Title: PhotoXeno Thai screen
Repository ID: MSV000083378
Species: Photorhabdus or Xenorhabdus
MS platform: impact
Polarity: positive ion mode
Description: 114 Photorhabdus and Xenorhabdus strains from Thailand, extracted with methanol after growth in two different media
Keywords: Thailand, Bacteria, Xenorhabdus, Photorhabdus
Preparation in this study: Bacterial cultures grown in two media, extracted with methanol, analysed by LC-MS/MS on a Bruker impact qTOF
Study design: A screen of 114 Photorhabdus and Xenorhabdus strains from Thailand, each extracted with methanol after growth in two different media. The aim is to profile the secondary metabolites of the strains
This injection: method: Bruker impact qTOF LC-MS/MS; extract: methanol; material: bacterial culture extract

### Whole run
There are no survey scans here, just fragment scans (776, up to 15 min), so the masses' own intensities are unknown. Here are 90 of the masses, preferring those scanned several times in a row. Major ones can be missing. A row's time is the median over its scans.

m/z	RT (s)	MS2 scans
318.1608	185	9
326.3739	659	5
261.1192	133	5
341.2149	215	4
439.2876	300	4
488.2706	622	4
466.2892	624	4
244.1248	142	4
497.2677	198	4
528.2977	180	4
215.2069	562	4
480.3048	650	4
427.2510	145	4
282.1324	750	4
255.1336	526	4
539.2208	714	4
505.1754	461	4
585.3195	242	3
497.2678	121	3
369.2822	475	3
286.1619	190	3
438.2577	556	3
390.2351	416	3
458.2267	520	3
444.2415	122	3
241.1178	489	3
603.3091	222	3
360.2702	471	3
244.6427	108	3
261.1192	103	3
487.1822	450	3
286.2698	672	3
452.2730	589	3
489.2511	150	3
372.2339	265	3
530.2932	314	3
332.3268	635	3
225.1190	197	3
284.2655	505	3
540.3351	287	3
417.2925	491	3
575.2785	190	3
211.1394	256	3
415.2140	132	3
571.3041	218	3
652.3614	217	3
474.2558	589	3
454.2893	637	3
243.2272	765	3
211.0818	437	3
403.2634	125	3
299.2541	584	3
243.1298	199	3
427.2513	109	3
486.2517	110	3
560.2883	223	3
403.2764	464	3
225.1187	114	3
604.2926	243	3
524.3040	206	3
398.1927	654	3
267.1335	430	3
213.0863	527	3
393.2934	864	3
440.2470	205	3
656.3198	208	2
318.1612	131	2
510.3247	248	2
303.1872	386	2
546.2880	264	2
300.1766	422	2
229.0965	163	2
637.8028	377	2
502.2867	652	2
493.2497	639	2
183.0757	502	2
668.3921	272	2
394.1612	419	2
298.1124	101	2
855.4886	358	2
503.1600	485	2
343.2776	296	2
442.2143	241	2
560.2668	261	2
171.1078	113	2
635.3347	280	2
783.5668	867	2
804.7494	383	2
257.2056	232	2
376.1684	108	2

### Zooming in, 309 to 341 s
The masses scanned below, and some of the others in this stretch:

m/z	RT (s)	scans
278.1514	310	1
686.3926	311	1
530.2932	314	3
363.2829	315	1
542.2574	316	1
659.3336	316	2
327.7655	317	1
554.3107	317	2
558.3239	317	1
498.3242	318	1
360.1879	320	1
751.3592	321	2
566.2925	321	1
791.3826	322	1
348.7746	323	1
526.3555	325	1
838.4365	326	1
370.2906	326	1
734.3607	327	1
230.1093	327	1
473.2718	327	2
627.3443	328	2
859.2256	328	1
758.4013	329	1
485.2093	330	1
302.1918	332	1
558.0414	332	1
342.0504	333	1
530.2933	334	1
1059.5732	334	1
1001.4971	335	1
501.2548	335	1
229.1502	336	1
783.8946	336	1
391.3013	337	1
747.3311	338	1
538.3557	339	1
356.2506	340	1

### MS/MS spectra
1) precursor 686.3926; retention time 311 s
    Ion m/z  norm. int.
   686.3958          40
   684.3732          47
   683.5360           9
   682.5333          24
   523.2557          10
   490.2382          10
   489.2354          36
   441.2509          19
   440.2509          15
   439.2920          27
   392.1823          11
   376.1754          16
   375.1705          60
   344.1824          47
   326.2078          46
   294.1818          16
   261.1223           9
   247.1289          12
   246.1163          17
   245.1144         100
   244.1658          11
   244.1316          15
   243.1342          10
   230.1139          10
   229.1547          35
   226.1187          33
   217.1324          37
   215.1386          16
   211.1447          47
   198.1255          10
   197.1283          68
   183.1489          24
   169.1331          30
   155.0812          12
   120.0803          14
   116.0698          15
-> C33H52N9O7+; most likely C33H51N9O7 as [M+H]+. No structure assigned. A better scan would help confirm this. Estimated probability 0.75.
Possible structures for C33H51N9O7 [M+H]+ (probability): CCC(C)C(NC(=O)C1CCCN1C(=O)C(Cc1ccccc1)NC(=O)C1CCCN1C(=O)CNC(=O)C(N)CCCNC(=N)N)C(=O)O (0.45); something else (0.55)
Fragment ions: m/z 686.3958 precursor; m/z 489.2354 C24H33N4O7+ (loss of C9H19N5); m/z 217.1324 C13H17N2O+; m/z 215.1386 C10H19N2O3+; m/z 198.1255 C14H16N+; m/z 197.1283 C10H17N2O2+; m/z 183.1489 C10H19N2O+; m/z 169.1331 C9H17N2O+; m/z 155.0812 C7H11N2O2+; m/z 116.0698 C5H10NO2+

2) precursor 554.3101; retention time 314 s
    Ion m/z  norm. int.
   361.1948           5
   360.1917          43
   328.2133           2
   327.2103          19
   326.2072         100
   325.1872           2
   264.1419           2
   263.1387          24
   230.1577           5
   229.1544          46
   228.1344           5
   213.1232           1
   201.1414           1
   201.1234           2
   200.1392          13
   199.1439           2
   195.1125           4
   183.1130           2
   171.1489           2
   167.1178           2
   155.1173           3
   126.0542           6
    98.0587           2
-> C26H44N5O8+; most likely C26H43N5O8 as [M+H]+. No structure assigned. A better scan would help confirm this. Estimated probability 0.78.
Fragment ions: m/z 229.1544 C11H21N2O3+; m/z 200.1392 C9H18N3O2+; m/z 126.0542 C6H8NO2+

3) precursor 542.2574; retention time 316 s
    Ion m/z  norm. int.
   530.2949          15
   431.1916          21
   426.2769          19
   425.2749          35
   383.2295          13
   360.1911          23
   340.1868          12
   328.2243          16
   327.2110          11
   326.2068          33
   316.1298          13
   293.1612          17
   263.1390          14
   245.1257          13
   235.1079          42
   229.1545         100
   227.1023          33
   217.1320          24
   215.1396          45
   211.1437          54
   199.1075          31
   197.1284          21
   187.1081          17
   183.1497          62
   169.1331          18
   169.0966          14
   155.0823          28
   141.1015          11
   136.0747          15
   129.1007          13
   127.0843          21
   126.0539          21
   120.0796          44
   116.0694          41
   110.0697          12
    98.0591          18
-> Fragments with one fitting formula: 116.0694 C5H10NO2+.

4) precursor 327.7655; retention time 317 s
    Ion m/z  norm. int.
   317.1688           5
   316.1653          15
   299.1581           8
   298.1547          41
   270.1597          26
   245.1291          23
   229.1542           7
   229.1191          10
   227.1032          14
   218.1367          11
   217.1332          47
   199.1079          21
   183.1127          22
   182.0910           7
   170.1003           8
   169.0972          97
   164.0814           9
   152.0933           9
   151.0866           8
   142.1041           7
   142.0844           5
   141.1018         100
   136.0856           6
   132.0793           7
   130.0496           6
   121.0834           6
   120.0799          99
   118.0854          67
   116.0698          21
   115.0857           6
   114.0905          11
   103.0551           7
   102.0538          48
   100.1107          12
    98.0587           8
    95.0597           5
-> Fragments with one fitting formula: 118.0854 C5H12NO2+, 116.0698 C5H10NO2+, 115.0857 C5H11N2O+, 102.0538 C4H8NO2+, 100.1107 C6H14N+.

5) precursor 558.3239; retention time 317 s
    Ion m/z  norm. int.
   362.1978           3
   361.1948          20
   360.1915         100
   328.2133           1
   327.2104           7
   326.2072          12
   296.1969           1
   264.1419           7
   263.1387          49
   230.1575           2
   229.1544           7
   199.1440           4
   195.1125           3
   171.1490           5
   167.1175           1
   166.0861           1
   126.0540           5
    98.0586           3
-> Likely CC(C)C(N)C(=O)NC(C(=O)N1CCCC1C(=O)N1CCCC1C(=O)NC(Cc1ccccc1)C(=O)O)C(C)C or a close isomer (C29H43N5O6, [M+H]+). Estimated probability 0.78.
Fragment ions: m/z 360.1915 C19H26N3O4+ (loss of C10H18N2O2); m/z 229.1544 C11H21N2O3+; m/z 199.1440 C10H19N2O2+; m/z 171.1490 C9H19N2O+; m/z 126.0540 C6H8NO2+

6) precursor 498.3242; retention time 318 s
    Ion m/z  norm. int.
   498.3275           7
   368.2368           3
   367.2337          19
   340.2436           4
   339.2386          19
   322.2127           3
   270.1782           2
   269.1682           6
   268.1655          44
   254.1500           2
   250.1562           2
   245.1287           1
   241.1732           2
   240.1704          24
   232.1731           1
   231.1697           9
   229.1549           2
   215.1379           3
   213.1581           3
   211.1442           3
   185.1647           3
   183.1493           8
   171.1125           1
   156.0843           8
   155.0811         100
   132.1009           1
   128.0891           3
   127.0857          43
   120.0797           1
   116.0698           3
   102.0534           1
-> C24H44N5O6+; most likely C24H43N5O6 as [M+H]+. No structure assigned. Estimated probability 0.99.
Fragment ions: m/z 498.3275 precursor; m/z 231.1697 C11H23N2O3+; m/z 183.1493 C10H19N2O+; m/z 155.0811 C7H11N2O2+; m/z 127.0857 C6H11N2O+

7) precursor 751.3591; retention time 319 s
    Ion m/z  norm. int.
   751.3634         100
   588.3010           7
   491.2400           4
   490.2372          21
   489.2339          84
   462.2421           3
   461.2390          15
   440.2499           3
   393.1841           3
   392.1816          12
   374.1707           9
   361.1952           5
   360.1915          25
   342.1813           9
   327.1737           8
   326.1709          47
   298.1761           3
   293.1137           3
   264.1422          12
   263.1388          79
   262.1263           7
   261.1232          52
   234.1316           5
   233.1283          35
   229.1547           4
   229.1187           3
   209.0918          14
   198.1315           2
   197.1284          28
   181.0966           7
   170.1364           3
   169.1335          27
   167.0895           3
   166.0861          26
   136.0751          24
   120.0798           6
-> Likely CC(C)C(NC(=O)C1CCCN1C(=O)C(N)Cc1ccc(O)cc1)C(=O)NC(CCC(=O)O)C(=O)N1CCCC1C(=O)NC(Cc1ccccc1)C(=O)O or a close isomer (C38H50N6O10, [M+H]+). Estimated probability 0.78. Class: Carboxylic acids and derivatives.
Fragment ions: m/z 751.3634 precursor; m/z 209.0918 C10H13N2O3+; m/z 197.1284 C10H17N2O2+; m/z 181.0966 C9H13N2O2+; m/z 169.1335 C9H17N2O+; m/z 166.0861 C9H12NO2+; m/z 136.0751 C8H10NO+

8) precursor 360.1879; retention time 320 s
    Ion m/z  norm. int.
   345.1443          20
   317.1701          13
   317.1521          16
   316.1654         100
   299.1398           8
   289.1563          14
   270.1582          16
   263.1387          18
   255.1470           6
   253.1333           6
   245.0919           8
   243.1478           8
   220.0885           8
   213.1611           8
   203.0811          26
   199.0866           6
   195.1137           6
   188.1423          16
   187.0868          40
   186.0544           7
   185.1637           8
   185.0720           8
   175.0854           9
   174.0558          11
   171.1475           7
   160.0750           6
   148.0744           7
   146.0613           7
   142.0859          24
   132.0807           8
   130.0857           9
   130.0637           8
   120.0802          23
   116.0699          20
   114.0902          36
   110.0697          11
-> Likely metal adduct ion. Estimated probability 0.51.

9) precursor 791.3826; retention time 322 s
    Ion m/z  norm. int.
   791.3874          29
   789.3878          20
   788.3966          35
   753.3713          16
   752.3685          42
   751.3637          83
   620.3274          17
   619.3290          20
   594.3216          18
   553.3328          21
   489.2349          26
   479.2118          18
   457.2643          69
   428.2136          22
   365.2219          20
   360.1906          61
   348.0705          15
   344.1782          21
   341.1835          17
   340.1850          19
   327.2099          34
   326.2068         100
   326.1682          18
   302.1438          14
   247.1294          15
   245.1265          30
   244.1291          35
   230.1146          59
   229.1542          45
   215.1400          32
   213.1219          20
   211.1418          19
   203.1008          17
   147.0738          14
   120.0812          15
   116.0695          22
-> Fragments with one fitting formula: 147.0738 C5H11N2O3+, 116.0695 C5H10NO2+.

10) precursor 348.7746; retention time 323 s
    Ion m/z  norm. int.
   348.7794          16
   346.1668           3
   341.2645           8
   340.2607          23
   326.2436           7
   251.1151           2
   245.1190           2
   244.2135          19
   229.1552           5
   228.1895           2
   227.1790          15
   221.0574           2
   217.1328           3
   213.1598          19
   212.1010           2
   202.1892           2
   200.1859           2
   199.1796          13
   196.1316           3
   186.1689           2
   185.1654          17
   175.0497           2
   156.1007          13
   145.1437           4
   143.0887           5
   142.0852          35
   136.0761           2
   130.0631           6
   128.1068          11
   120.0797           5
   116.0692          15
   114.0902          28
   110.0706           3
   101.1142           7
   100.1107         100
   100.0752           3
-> Fragments with one fitting formula: 116.0692 C5H10NO2+, 100.1107 C6H14N+.

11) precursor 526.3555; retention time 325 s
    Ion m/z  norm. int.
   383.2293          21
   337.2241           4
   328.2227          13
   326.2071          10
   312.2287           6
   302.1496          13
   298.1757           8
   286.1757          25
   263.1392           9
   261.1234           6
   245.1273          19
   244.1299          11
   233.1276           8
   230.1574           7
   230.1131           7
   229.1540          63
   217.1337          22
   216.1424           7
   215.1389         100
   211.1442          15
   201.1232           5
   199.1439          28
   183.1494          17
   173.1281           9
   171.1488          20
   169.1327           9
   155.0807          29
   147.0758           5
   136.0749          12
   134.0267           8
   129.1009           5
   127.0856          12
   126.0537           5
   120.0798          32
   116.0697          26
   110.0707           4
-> C26H48N5O6+; most likely C26H47N5O6 as [M+H]+. No structure assigned. Estimated probability 0.73.
Fragment ions: m/z 337.2241 C17H29N4O3+ (loss of C9H19NO3); m/z 328.2227 C16H30N3O4+ (loss of C10H18N2O2); m/z 326.2071 C16H28N3O4+; m/z 312.2287 C16H30N3O3+; m/z 298.1757 C14H24N3O4+; m/z 245.1273 C14H17N2O2+; m/z 233.1276 C13H17N2O2+; m/z 230.1131 C9H16N3O4+; m/z 229.1540 C11H21N2O3+; m/z 217.1337 C13H17N2O+; m/z 215.1389 C10H19N2O3+; m/z 211.1442 C11H19N2O2+; m/z 201.1232 C9H17N2O3+; m/z 199.1439 C10H19N2O2+; m/z 183.1494 C10H19N2O+; m/z 173.1281 C8H17N2O2+; m/z 171.1488 C9H19N2O+; m/z 169.1327 C9H17N2O+; m/z 155.0807 C7H11N2O2+; m/z 147.0758 C5H11N2O3+; m/z 136.0749 C8H10NO+; m/z 129.1009 C6H13N2O+; m/z 127.0856 C6H11N2O+; m/z 126.0537 C6H8NO2+; m/z 116.0697 C5H10NO2+; m/z 110.0707 C5H8N3+

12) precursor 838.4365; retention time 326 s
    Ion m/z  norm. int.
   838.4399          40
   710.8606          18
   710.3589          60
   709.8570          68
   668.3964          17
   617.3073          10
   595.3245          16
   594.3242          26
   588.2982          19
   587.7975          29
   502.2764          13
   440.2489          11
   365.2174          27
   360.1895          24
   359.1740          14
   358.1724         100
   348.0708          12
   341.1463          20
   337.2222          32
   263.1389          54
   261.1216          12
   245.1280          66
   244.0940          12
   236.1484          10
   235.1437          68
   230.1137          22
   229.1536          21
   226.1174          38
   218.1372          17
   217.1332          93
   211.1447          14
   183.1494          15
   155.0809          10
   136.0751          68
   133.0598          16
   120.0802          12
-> C41H60N9O10+; most likely C41H59N9O10 as [M+H]+. No structure assigned. A better scan would help confirm this. Estimated probability 0.81.
Possible structures for C41H59N9O10 [M+H]+ (probability): CCC(C)C(NC(=O)C1CCCN1C(=O)CNC(=O)C1CCCN1C(=O)C(Cc1ccccc1)NC(=O)C1CCCN1)C(=O)N1CCCC1C(=O)NC(CC(N)=O)C(=O)O (0.42); CC(C)CC(NC(=O)C1CCCN1C(=O)CNC(=O)C1CCCN1C(=O)C(Cc1ccccc1)NC(=O)C1CCCN1)C(=O)N1CCCC1C(=O)NC(CC(N)=O)C(=O)O (in silico) (0.04); something else (0.54)
Fragment ions: m/z 838.4399 precursor; m/z 235.1437 C13H19N2O2+; m/z 229.1536 C11H21N2O3+; m/z 226.1174 C10H16N3O3+; m/z 217.1332 C13H17N2O+; m/z 183.1494 C10H19N2O+; m/z 155.0809 C7H11N2O2+; m/z 136.0751 C8H10NO+; m/z 133.0598 C4H9N2O3+

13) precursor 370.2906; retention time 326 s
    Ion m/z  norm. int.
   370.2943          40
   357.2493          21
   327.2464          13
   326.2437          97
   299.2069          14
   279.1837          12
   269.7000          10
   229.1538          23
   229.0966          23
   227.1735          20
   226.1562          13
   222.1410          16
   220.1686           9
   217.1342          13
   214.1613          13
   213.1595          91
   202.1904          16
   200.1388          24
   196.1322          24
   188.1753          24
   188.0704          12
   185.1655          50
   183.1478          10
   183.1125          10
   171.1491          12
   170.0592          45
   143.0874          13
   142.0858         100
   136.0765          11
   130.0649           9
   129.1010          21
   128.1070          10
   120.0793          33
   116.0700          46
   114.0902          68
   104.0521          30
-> Best ion formula, uncertain: C21H40NO4+. Estimated probability 0.72.
Fragment ions: m/z 370.2943 precursor; m/z 196.1322 C11H18NO2+ (loss of C10H22O2); m/z 142.0858 C7H12NO2+; m/z 136.0765 C8H10NO+; m/z 130.0649 C9H8N+; m/z 128.1070 C7H14NO+; m/z 116.0700 C5H10NO2+; m/z 114.0902 C6H12NO+

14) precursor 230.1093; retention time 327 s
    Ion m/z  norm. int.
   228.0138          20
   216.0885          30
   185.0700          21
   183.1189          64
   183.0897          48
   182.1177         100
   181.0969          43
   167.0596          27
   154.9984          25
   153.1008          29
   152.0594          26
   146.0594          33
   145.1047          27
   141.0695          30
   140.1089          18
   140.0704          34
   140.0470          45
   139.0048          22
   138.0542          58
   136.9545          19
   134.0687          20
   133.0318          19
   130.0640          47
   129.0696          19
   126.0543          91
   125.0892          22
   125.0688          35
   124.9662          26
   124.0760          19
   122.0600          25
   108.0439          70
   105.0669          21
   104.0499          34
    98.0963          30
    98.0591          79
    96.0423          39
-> No annotation.

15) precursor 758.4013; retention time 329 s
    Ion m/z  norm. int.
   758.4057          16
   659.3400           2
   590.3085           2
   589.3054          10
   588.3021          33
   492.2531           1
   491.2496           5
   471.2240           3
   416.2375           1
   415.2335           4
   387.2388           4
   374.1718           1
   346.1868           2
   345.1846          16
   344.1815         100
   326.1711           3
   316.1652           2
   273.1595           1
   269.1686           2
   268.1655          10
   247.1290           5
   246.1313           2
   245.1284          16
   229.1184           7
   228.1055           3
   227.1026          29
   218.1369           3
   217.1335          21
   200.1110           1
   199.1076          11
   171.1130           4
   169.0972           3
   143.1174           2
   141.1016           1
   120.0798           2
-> C37H56N7O10+; most likely C37H55N7O10 as [M+H]+. No structure assigned. Estimated probability 0.88.
Possible structures for C37H55N7O10 [M+H]+ (probability): CC(NC(=O)C(N)C(C)C)C(=O)N1CCCC1C(=O)NC(Cc1ccccc1)C(=O)N1CCCC1C(=O)NC(CCC(=O)O)C(=O)NC(C(=O)O)C(C)C (in silico) (0.22); something else (0.78)
Fragment ions: m/z 758.4057 precursor; m/z 217.1335 C13H17N2O+; m/z 199.1076 C9H15N2O3+; m/z 171.1130 C8H15N2O2+

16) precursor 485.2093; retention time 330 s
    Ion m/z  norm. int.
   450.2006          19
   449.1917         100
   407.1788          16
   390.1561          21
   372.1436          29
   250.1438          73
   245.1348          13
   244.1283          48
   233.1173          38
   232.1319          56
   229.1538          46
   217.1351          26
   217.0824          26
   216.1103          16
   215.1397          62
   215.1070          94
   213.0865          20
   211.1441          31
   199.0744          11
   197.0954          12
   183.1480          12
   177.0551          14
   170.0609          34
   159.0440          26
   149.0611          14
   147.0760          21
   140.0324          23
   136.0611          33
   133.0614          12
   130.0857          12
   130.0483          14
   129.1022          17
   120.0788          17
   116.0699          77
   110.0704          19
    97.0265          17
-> C22H33N2O10+; most likely C22H32N2O10 as [M+H]+. No structure assigned. A better scan would help confirm this. Estimated probability 0.91.
Possible structures for C22H32N2O10 [M+H]+ (probability): CC(=O)NC(CC(=O)O)C(O)C(O)C(=O)NC(CC(C)C)C(O)Cc1cccc(O)c1C(=O)O (in silico) (0.16); something else (0.84)
Fragment ions: m/z 449.1917 C22H29N2O8+ (loss of 2 H2O); m/z 407.1788 C20H27N2O7+ (loss of C2H6O3); m/z 390.1561 C20H24NO7+; m/z 372.1436 C20H22NO6+; m/z 250.1438 C14H20NO3+; m/z 245.1348 C12H21O5+; m/z 233.1173 C14H17O3+; m/z 232.1319 C14H18NO2+; m/z 229.1538 C11H21N2O3+; m/z 215.1070 C14H15O2+; m/z 213.0865 C9H13N2O4+; m/z 211.1441 C11H19N2O2+; m/z 199.0744 C13H11O2+; m/z 197.0954 C14H13O+; m/z 183.1480 C10H19N2O+; m/z 177.0551 C10H9O3+; m/z 170.0609 C11H8NO+; m/z 159.0440 C10H7O2+; m/z 147.0760 C5H11N2O3+; m/z 140.0324 C6H6NO3+; m/z 136.0611 C4H10NO4+; m/z 133.0614 C4H9N2O3+; m/z 130.0857 C6H12NO2+; m/z 130.0483 C5H8NO3+; m/z 129.1022 C6H13N2O+; m/z 116.0699 C5H10NO2+; m/z 97.0265 C5H5O2+

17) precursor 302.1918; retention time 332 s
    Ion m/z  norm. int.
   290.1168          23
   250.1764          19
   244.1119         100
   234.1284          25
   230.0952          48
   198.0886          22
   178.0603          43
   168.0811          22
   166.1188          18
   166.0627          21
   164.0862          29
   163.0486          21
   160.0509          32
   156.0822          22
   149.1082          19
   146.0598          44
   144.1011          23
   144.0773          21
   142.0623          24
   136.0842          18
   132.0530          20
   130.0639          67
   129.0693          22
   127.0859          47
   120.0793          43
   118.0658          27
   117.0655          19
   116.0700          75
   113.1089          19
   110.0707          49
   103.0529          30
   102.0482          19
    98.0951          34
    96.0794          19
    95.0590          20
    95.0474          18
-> Mass differences fit C5H8 to 234.1284. Fragments with one fitting formula: 116.0700 C5H10NO2+, 98.0951 C6H12N+.

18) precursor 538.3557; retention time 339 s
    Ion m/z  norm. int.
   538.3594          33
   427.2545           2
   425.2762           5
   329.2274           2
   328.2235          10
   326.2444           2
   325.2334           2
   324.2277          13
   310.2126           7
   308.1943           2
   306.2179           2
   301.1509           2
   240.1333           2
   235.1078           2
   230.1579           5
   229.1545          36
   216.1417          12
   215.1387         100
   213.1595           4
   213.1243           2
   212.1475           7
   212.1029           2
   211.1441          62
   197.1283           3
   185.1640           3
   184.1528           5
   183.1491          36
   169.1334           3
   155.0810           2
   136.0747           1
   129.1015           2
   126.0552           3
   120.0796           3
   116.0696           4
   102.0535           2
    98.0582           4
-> C27H48N5O6+; most likely C27H47N5O6 as [M+H]+. No structure assigned. Estimated probability 0.96.
Fragment ions: m/z 538.3594 precursor; m/z 324.2277 C17H30N3O3+; m/z 310.2126 C16H28N3O3+; m/z 229.1545 C11H21N2O3+; m/z 215.1387 C10H19N2O3+; m/z 211.1441 C11H19N2O2+; m/z 183.1491 C10H19N2O+; m/z 116.0696 C5H10NO2+

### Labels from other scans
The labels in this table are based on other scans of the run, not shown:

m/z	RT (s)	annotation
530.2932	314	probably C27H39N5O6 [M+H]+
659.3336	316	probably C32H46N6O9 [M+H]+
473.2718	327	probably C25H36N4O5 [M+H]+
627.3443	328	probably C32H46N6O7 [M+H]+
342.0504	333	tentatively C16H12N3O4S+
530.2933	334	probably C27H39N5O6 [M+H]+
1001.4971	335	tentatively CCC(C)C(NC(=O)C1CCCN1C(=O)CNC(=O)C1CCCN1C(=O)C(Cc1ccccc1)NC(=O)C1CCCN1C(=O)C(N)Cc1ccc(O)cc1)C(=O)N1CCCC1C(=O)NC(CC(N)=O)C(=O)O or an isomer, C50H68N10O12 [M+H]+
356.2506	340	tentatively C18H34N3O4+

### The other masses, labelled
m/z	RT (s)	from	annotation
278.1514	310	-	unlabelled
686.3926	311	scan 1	probably C33H51N9O7 [M+H]+
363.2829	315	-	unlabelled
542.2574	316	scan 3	unlabelled
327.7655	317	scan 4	unlabelled
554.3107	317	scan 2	probably C26H43N5O8 [M+H]+
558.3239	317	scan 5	likely CC(C)C(N)C(=O)NC(C(=O)N1CCCC1C(=O)N1CCCC1C(=O)NC(Cc1ccccc1)C(=O)O)C(C)C or an isomer, C29H43N5O6 [M+H]+
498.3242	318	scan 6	probably C24H43N5O6 [M+H]+
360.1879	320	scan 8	probably a metal adduct ion
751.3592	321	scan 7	likely CC(C)C(NC(=O)C1CCCN1C(=O)C(N)Cc1ccc(O)cc1)C(=O)NC(CCC(=O)O)C(=O)N1CCCC1C(=O)NC(Cc1ccccc1)C(=O)O or an isomer, C38H50N6O10 [M+H]+
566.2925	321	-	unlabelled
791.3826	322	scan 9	unlabelled
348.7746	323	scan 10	unlabelled
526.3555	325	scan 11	probably C26H47N5O6 [M+H]+
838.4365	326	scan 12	probably C41H59N9O10 [M+H]+
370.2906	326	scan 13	tentatively C21H40NO4+
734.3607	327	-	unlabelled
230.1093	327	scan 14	unlabelled
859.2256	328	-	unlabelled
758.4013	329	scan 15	probably C37H55N7O10 [M+H]+
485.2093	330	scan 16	probably C22H32N2O10 [M+H]+
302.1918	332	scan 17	unlabelled
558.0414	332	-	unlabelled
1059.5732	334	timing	probably [2M+H]+ of the molecule that gives 530.2933 (C27H39N5O6)
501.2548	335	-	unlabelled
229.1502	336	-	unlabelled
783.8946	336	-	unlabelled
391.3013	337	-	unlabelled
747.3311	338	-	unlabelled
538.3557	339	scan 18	probably C27H47N5O6 [M+H]+

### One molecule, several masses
- At 334 s, 2 masses probably come from one molecule, C27H39N5O6: 530.2933 [M+H]+ and 1059.5732 [2M+H]+.